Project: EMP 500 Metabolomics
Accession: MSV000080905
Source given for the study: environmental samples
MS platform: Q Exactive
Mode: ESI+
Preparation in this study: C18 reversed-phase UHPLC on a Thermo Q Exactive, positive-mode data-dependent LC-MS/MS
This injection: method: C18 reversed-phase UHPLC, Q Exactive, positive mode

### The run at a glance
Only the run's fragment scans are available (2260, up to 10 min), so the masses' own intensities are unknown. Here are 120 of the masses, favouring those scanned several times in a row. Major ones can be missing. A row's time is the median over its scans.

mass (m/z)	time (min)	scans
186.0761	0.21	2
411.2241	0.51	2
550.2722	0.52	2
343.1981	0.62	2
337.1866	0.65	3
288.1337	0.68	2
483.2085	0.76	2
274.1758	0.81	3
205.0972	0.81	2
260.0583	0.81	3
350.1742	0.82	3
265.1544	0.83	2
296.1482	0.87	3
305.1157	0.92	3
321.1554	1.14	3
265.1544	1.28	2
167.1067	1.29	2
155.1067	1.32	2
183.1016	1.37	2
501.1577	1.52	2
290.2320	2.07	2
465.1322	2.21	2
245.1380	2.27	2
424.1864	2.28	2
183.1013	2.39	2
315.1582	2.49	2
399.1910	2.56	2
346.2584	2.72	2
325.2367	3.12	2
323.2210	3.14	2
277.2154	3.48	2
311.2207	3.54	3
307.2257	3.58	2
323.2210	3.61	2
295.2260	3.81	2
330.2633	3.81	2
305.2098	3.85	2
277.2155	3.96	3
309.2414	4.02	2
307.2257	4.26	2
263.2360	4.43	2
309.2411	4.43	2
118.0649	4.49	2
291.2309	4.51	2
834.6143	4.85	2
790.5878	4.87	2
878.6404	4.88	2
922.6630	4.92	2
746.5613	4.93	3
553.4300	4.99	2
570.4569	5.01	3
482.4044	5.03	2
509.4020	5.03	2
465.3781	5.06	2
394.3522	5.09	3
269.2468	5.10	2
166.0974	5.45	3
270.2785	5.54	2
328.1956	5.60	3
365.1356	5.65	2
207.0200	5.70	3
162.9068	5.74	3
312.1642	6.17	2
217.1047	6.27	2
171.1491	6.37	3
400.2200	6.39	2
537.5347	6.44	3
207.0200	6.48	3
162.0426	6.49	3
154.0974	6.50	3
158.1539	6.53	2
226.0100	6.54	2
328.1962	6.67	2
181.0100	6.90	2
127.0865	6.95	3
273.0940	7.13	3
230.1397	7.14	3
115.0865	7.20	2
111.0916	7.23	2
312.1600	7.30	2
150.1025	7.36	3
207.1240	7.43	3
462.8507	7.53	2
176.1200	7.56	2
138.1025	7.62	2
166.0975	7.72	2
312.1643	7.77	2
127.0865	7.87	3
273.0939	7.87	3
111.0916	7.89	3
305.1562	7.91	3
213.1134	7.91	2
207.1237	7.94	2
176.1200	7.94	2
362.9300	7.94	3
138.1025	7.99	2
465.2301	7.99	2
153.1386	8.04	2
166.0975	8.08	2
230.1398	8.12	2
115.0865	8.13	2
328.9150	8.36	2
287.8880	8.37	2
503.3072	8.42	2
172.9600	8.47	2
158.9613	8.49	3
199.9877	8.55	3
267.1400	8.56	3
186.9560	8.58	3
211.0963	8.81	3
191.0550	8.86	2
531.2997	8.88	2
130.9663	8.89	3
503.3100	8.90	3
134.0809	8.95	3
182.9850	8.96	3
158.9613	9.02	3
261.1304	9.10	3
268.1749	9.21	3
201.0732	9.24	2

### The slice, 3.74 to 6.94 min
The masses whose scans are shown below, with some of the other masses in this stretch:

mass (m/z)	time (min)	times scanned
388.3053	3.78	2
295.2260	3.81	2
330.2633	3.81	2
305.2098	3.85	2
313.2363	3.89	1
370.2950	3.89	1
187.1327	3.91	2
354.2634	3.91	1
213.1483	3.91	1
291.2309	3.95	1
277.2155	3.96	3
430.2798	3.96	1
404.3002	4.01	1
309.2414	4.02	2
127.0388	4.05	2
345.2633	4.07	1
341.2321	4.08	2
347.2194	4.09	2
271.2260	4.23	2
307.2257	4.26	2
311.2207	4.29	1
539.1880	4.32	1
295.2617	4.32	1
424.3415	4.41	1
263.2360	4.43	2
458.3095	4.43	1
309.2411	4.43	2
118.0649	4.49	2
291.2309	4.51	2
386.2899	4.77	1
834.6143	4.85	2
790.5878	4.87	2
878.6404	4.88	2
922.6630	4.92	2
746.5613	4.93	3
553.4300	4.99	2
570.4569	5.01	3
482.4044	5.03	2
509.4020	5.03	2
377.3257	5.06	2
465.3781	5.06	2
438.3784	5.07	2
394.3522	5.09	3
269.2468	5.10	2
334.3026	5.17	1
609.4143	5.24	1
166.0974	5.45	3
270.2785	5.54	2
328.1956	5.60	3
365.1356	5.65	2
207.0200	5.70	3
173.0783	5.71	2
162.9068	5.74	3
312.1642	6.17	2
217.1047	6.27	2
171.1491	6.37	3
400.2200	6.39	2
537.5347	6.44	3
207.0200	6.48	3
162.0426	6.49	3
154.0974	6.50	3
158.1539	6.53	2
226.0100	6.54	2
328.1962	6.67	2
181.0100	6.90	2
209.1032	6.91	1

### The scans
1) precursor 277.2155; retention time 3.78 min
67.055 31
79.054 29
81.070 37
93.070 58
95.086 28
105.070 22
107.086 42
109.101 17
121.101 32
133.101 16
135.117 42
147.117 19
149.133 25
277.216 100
Composition C18H29O2+; not identified further.
Fragment ions: 67.055 C5H7+ | 79.054 C6H7+ | 81.070 C6H9+ | 93.070 C7H9+ | 95.086 C7H11+ | 105.070 C8H9+ | 107.086 C8H11+ | 109.101 C8H13+ | 121.101 C9H13+ | 133.101 C10H13+ | 135.117 C10H15+ | 147.117 C11H15+ | 149.133 C11H17+ | 277.216 C18H29O2+ precursor

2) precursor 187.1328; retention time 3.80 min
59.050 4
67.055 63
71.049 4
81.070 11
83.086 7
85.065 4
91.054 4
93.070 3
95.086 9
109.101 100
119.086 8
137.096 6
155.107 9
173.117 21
C10H19O3+; most likely C10H18O3 as [M+H]+. No structure assigned.
Chance of each structure for C10H18O3 [M+H]+: Methyl 9-oxononanoate, COC(=O)CCCCCCCC=O, p=33% | other, p=67%
Fragment ions: 59.050 C3H7O+ | 67.055 C5H7+ | 71.049 C4H7O+ | 81.070 C6H9+ | 83.086 C6H11+ | 85.065 C5H9O+ | 91.054 C7H7+ | 95.086 C7H11+ (loss of C3H8O3) | 109.101 C8H13+ (loss of C2H6O3) | 119.086 C9H11+ | 137.096 C9H13O+ | 155.107 C9H15O2+ (loss of CH4O) | 173.117 C9H17O3+ (loss of CH2)

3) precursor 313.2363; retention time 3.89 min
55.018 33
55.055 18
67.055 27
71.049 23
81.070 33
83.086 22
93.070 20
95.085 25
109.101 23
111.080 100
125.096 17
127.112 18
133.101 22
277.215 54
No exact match. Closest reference: FA 18:2;O ([M+H]+ 297.2424), shifted by +15.9949 (+O). Likely C18H32O4, observed as [M+H]+. Treat the relationship as a lead only.
Fragment ions: 55.018 C3H3O+ | 55.055 C4H7+ | 67.055 C5H7+ | 71.049 C4H7O+ | 81.070 C6H9+ | 83.086 C6H11+ | 93.070 C7H9+ | 95.085 C7H11+ | 109.101 C8H13+ | 111.080 C7H11O+ | 125.096 C8H13O+ | 127.112 C8H15O+ | 133.101 C10H13+ | 277.215 C18H29O2+ (loss of 2 H2O)

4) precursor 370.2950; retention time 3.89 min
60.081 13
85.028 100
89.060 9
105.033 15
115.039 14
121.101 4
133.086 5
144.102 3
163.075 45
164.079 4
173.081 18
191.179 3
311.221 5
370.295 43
CAR 14:1, C21H39NO4, [M+H]+; acylcarnitine by its class-specific fragments.
Fragment ions: 60.081 C3H10N+ | 85.028 C4H5O2+ | 105.033 C7H5O+ | 115.039 C5H7O3+ | 163.075 C10H11O2+ | 173.081 C8H13O4+ | 311.221 C18H31O4+ (loss of C3H9N) | 370.295 C21H40NO4+ precursor

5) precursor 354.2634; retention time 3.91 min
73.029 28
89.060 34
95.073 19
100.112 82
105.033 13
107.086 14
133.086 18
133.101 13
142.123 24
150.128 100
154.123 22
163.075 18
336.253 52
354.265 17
Composition C20H36NO4+; not identified further.
Fragment ions: 73.029 C3H5O2+ | 100.112 C6H14N+ | 105.033 C7H5O+ | 107.086 C8H11+ | 133.101 C10H13+ | 142.123 C8H16NO+ | 150.128 C10H16N+ | 154.123 C9H16NO+ | 163.075 C10H11O2+ | 336.253 C20H34NO3+ (loss of H2O) | 354.265 C20H36NO4+ precursor

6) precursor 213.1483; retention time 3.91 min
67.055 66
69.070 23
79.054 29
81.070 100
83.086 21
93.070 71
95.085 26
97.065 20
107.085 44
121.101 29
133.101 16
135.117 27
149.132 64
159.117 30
Composition C12H21O3+; not identified further.
Chance of each structure for C12H22O4 [M+H-H2O]+: Dodecanedioic acid, O=C(O)CCCCCCCCCCC(=O)O, p=13% | other, p=87%
Fragment ions: 67.055 C5H7+ | 69.070 C5H9+ | 79.054 C6H7+ | 81.070 C6H9+ | 83.086 C6H11+ | 93.070 C7H9+ | 95.085 C7H11+ | 97.065 C6H9O+ | 107.085 C8H11+ | 121.101 C9H13+ (loss of C3H8O3) | 133.101 C10H13+ | 135.117 C10H15+ (loss of C2H6O3) | 149.132 C11H17+ (loss of CH2O2 + H2O) | 159.117 C12H15+ (loss of 3 H2O)

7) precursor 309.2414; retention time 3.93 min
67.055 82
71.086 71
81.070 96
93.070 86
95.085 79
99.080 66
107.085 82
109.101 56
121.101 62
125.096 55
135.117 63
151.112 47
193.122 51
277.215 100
Level 3: related to FA 18:3;O, with +CH2 (+14.0157 Da). So [M+H]+ of C19H32O3. Suggests one more CH2 (methylated form or homolog). Treat the relationship as a lead only.
Fragment ions: 67.055 C5H7+ | 71.086 C5H11+ | 81.070 C6H9+ | 93.070 C7H9+ | 95.085 C7H11+ | 99.080 C6H11O+ | 107.085 C8H11+ | 109.101 C8H13+ | 121.101 C9H13+ | 125.096 C8H13O+ | 135.117 C10H15+ | 151.112 C10H15O+ | 277.215 C18H29O2+ (loss of CH4O)

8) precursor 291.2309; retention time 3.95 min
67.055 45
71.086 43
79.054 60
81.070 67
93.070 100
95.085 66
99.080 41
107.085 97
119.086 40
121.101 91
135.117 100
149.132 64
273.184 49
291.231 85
Appears at about the same time as scan 7, and the two masses fit one molecule, C19H32O3, as [M+H]+ there and [M+H-H2O]+ here. The ion is then C19H31O2+.
Fragment ions: 67.055 C5H7+ | 71.086 C5H11+ | 79.054 C6H7+ | 81.070 C6H9+ | 93.070 C7H9+ | 95.085 C7H11+ | 99.080 C6H11O+ | 107.085 C8H11+ | 119.086 C9H11+ | 121.101 C9H13+ | 135.117 C10H15+ | 149.132 C11H17+ | 291.231 C19H31O2+ precursor

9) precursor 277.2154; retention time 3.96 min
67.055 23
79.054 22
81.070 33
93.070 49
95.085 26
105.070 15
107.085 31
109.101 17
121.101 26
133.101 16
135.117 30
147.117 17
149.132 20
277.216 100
Comes out with scan 3, and the two masses fit one molecule, C18H32O4, as [M+H]+ there and [M+H-2H2O]+ here. The ion is then C18H29O2+.
Fragment ions: 67.055 C5H7+ | 79.054 C6H7+ | 81.070 C6H9+ | 93.070 C7H9+ | 95.085 C7H11+ | 105.070 C8H9+ | 107.085 C8H11+ | 109.101 C8H13+ | 121.101 C9H13+ | 133.101 C10H13+ | 135.117 C10H15+ | 147.117 C11H15+ | 149.132 C11H17+ | 277.216 C18H29O2+ precursor

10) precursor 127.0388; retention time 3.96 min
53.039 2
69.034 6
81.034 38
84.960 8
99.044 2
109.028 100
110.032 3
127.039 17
Composition C6H7O3+; not identified further.
Fragment ions: 69.034 C4H5O+ (loss of C2H2O2) | 81.034 C5H5O+ (loss of CH2O2) | 109.028 C6H5O2+ (loss of H2O) | 127.039 C6H7O3+ precursor

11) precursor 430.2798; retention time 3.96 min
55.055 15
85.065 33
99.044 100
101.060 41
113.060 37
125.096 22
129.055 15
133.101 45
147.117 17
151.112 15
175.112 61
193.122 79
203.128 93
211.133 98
C22H40NO7+; most likely C22H36O7 as [M+NH4]+. No structure assigned.
Fragment ions: 55.055 C4H7+ | 85.065 C5H9O+ | 99.044 C5H7O2+ | 101.060 C5H9O2+ | 113.060 C6H9O2+ | 125.096 C8H13O+ | 129.055 C6H9O3+ | 133.101 C10H13+ | 147.117 C11H15+ | 151.112 C10H15O+ | 175.112 C12H15O+ | 193.122 C12H17O2+ | 203.128 C10H19O4+ | 211.133 C12H19O3+

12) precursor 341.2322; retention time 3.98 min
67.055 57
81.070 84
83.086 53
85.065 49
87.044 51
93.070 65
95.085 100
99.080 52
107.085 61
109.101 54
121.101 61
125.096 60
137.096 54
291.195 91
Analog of FA 18:2;O; mass difference +43.9898, +CO2. Ion C19H33O5+, neutral C19H32O5. The link is tentative.
Fragment ions: 67.055 C5H7+ | 81.070 C6H9+ | 83.086 C6H11+ | 85.065 C5H9O+ | 93.070 C7H9+ | 95.085 C7H11+ | 99.080 C6H11O+ | 107.085 C8H11+ | 109.101 C8H13+ | 121.101 C9H13+ | 125.096 C8H13O+

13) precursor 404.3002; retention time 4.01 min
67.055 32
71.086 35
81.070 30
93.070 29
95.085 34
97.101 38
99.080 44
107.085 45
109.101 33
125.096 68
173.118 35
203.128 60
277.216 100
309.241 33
C21H42NO6+; most likely C21H38O6 as [M+NH4]+. No structure assigned. Likely class: Fatty Acyls.
Fragment ions: 67.055 C5H7+ | 71.086 C5H11+ | 81.070 C6H9+ | 93.070 C7H9+ | 95.085 C7H11+ | 97.101 C7H13+ | 99.080 C6H11O+ | 107.085 C8H11+ | 109.101 C8H13+ | 125.096 C8H13O+ | 173.118 C9H17O3+ | 203.128 C10H19O4+ | 277.216 C18H29O2+ | 309.241 C19H33O3+

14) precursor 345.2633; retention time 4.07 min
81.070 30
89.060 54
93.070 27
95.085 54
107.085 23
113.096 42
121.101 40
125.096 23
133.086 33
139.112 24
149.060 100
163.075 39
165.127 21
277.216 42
Tentatively the lipid FA 18:1;O3 methyl ester (C19H36O5, [M+H]+).
Fragment ions: 81.070 C6H9+ | 93.070 C7H9+ | 95.085 C7H11+ | 107.085 C8H11+ | 113.096 C7H13O+ | 121.101 C9H13+ | 125.096 C8H13O+ | 139.112 C9H15O+ | 149.060 C9H9O2+ | 163.075 C10H11O2+ | 165.127 C11H17O+ | 277.216 C18H29O2+

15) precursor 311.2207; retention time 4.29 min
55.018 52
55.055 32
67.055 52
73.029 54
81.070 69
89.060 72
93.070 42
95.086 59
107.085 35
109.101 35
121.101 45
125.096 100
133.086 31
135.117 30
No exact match. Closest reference: FA 18:2;O ([M+H]+ 297.2424), shifted by +13.9793 (+O -H2). So [M+H]+ of C18H30O4. The scaffold is a hypothesis.
Fragment ions: 55.018 C3H3O+ | 55.055 C4H7+ | 67.055 C5H7+ | 81.070 C6H9+ | 93.070 C7H9+ | 95.086 C7H11+ | 107.085 C8H11+ | 109.101 C8H13+ | 121.101 C9H13+ | 125.096 C8H13O+ | 135.117 C10H15+

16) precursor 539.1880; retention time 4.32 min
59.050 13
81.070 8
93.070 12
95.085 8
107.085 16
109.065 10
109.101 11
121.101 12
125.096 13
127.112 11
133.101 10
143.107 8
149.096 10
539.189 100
C27H32NaO10+; most likely C27H32O10 as [M+Na]+. No structure assigned. Likely class: Benzene and substituted derivatives. This ion alone may not settle the call.
Fragment ions: 59.050 C3H7O+ | 81.070 C6H9+ | 93.070 C7H9+ | 95.085 C7H11+ | 107.085 C8H11+ | 109.065 C7H9O+ | 109.101 C8H13+ | 121.101 C9H13+ | 125.096 C8H13O+ | 127.112 C8H15O+ | 133.101 C10H13+ | 143.107 C8H15O2+ | 149.096 C10H13O+ | 539.189 C27H32NaO10+ precursor

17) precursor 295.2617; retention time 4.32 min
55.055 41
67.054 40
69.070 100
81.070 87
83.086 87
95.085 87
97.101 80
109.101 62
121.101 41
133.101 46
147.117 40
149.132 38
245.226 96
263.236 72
Composition C19H35O2+; not identified further. Likely class: Fatty Acyls.
Fragment ions: 55.055 C4H7+ | 67.054 C5H7+ | 69.070 C5H9+ | 81.070 C6H9+ | 83.086 C6H11+ | 95.085 C7H11+ | 97.101 C7H13+ | 109.101 C8H13+ | 121.101 C9H13+ | 133.101 C10H13+ | 147.117 C11H15+ | 149.132 C11H17+ | 245.226 C18H29+ | 263.236 C18H31O+ (loss of CH4O)

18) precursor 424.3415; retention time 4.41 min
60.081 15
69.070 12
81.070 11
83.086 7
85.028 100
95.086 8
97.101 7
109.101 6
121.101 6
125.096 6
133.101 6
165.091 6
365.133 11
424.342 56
Composition C25H46NO4+; not identified further. Likely class: Fatty Acyls.
Fragment ions: 60.081 C3H10N+ | 69.070 C5H9+ | 81.070 C6H9+ | 83.086 C6H11+ | 85.028 C4H5O2+ | 95.086 C7H11+ | 97.101 C7H13+ | 109.101 C8H13+ | 121.101 C9H13+ | 125.096 C8H13O+ | 133.101 C10H13+ | 165.091 C10H13O2+ | 424.342 C25H46NO4+ precursor

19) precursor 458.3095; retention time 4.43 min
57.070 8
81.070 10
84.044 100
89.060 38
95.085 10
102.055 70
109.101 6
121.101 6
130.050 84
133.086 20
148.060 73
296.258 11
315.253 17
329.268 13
C24H44NO7+; most likely C24H43NO7 as [M+H]+. No structure assigned.
Chance of each structure for C24H43NO7 [M+H]+: O=C(O)CCCCCCCCCCCCCCCCCC(=O)NC(CCC(=O)O)C(=O)O (in silico), p=7% | COC(=O)CCCCCCCCCCCCCCCCC(=O)NC(CCC(=O)O)C(=O)O (in silico), p=4% | COC(=O)CCC(NC(=O)CCCCCCCCCCCCCCCCC(=O)O)C(=O)O (in silico), p=3% | other, p=86%
Fragment ions: 57.070 C4H9+ | 81.070 C6H9+ | 84.044 C4H6NO+ | 95.085 C7H11+ | 102.055 C4H8NO2+ | 109.101 C8H13+ | 121.101 C9H13+ | 130.050 C5H8NO3+ | 148.060 C5H10NO4+ | 296.258 C18H34NO2+ | 315.253 C18H35O4+ | 329.268 C19H37O4+

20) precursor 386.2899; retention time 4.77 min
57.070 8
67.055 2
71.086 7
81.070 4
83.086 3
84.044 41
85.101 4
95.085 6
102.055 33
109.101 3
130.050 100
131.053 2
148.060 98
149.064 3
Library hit: CCCCCCCCCCCCCCCC(=O)NC(CCC(=O)O)C(=O)O; C21H39NO5; [M+H]+. Branching and double-bond position are not determined by this spectrum.
Fragment ions: 81.070 C6H9+ | 83.086 C6H11+ | 84.044 C4H6NO+ | 85.101 C6H13+ | 95.085 C7H11+ | 102.055 C4H8NO2+ | 109.101 C8H13+ | 130.050 C5H8NO3+ | 148.060 C5H10NO4+

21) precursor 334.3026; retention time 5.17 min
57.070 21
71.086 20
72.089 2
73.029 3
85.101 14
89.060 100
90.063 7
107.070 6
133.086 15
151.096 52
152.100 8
Best ion formula, uncertain: C19H41O4+. What was isolated is the M+1 isotope of that ion.

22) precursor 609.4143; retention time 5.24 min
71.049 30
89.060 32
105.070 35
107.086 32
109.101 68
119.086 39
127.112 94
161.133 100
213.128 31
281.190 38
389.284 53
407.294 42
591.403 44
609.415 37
Composition C38H57O6+; not identified further.
Fragment ions: 71.049 C4H7O+ | 105.070 C8H9+ | 107.086 C8H11+ | 109.101 C8H13+ | 119.086 C9H11+ | 127.112 C8H15O+ | 161.133 C12H17+ | 213.128 C15H17O+ | 281.190 C20H25O+ | 389.284 C28H37O+ | 407.294 C28H39O2+ | 591.403 C38H55O5+ (loss of H2O) | 609.415 C38H57O6+ precursor

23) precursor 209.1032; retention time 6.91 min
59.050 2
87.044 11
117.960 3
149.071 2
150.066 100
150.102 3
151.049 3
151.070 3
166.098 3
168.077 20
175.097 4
Best ion formula, uncertain: C9H13N4O2+.
Fragment ions: 87.044 C4H7O2+ | 150.066 C7H8N3O+ (loss of C2H5NO) | 168.077 C7H10N3O2+ (loss of C2H3N)

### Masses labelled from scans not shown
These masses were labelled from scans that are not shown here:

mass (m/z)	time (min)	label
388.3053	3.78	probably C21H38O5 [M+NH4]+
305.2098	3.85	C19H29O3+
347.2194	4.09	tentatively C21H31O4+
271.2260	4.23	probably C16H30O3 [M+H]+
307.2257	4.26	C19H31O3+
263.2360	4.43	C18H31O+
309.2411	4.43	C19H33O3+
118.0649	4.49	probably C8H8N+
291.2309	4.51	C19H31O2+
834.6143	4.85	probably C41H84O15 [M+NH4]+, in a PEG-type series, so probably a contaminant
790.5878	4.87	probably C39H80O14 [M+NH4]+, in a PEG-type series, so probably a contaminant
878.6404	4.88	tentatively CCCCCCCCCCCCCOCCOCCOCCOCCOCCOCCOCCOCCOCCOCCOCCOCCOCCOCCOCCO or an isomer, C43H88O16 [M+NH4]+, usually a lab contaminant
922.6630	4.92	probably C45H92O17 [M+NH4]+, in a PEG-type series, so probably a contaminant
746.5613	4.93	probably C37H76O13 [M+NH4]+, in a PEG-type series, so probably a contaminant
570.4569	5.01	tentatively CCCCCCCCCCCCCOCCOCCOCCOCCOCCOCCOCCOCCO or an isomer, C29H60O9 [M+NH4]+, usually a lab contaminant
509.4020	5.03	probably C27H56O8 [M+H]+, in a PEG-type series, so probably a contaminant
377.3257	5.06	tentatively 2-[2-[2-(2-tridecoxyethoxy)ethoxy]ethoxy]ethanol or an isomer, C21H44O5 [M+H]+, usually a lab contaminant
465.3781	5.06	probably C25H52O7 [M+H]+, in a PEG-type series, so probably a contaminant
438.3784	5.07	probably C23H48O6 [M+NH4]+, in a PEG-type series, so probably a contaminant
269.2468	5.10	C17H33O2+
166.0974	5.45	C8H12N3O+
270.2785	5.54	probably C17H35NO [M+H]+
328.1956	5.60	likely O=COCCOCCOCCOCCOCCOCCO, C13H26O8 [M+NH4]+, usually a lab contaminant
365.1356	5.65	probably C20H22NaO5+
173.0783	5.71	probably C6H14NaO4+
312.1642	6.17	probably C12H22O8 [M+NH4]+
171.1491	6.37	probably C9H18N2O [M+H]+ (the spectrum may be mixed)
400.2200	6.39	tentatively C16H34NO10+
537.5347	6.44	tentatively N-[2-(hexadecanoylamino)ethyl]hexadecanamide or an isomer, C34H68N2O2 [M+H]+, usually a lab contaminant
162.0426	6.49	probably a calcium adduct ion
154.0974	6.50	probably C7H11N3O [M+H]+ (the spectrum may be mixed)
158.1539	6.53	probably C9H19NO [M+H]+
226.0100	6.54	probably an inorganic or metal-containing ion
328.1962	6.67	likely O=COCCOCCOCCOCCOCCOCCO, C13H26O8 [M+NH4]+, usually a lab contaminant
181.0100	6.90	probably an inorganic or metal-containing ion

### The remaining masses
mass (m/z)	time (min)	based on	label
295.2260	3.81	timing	probably [M+H-H2O]+ of the molecule that gives 313.2363 (C18H32O4)
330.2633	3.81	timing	probably [M+NH4]+ of the molecule that gives 313.2363 (C18H32O4)
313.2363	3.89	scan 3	probably C18H32O4 [M+H]+
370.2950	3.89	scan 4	CAR 14:1, C21H39NO4 [M+H]+
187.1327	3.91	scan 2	probably C10H18O3 [M+H]+
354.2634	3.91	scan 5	C20H36NO4+
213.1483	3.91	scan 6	C12H21O3+
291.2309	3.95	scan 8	C19H31O2+
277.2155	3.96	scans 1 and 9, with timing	probably [M+H-2H2O]+ of the molecule that gives 313.2363 (C18H32O4)
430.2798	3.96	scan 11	probably C22H36O7 [M+NH4]+
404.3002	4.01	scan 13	probably C21H38O6 [M+NH4]+
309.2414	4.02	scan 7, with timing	probably [M+H-2H2O]+ of the molecule that gives 345.2633 (tentatively FA 18:1;O3 methyl ester)
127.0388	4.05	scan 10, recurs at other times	C6H7O3+ (perhaps background, or a peak's tail)
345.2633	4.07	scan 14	tentatively FA 18:1;O3 methyl ester, C19H36O5 [M+H]+
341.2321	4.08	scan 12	C19H33O5+
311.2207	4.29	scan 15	probably C18H30O4 [M+H]+
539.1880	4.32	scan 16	probably C27H32O10 [M+Na]+
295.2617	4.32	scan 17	C19H35O2+
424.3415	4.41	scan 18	C25H46NO4+
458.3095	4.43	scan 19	probably C24H43NO7 [M+H]+
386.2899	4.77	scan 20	putatively CCCCCCCCCCCCCCCC(=O)NC(CCC(=O)O)C(=O)O or an isomer, C21H39NO5 [M+H]+
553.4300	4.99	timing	probably [M+H]+ of the molecule that gives 570.4569 (tentatively CCCCCCCCCCCCCOCCOCCOCCOCCOCCOCCOCCOCCO or an isomer), usually a lab contaminant
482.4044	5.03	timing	probably [M+NH4]+ of the molecule that gives 465.3781 (C25H52O7), in a PEG-type series, so probably a contaminant
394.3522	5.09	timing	probably [M+NH4]+ of the molecule that gives 377.3257 (C21H44O5), usually a lab contaminant
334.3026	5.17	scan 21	perhaps an isotope peak of C19H41O4+
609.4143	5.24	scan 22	C38H57O6+
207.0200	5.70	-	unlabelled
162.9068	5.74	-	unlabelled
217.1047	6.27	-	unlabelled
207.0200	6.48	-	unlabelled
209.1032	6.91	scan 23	tentatively C9H13N4O2+

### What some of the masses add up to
- At 3.89 min, 4 masses probably come from one molecule, C18H32O4: 313.2363 [M+H]+, 330.2633 [M+NH4]+, 295.2260 [M+H-H2O]+ and 277.2155 [M+H-2H2O]+.
- At 4.07 min, 2 masses probably come from one molecule, tentatively FA 18:1;O3 methyl ester (C19H36O5): 345.2633 [M+H]+ and 309.2414 [M+H-2H2O]+.
- At 5.01 min, 2 masses probably come from one molecule, tentatively CCCCCCCCCCCCCOCCOCCOCCOCCOCCOCCOCCOCCO or an isomer (C29H60O9), usually a lab contaminant: 570.4569 [M+NH4]+ and 553.4300 [M+H]+.
- At 5.06 min, 2 masses probably come from one molecule, tentatively 2-[2-[2-(2-tridecoxyethoxy)ethoxy]ethoxy]ethanol or an isomer (C21H44O5), usually a lab contaminant: 377.3257 [M+H]+ and 394.3522 [M+NH4]+.
- At 5.06 min, 2 masses probably come from one molecule, C25H52O7, in a PEG-type series, so probably a contaminant: 465.3781 [M+H]+ and 482.4044 [M+NH4]+.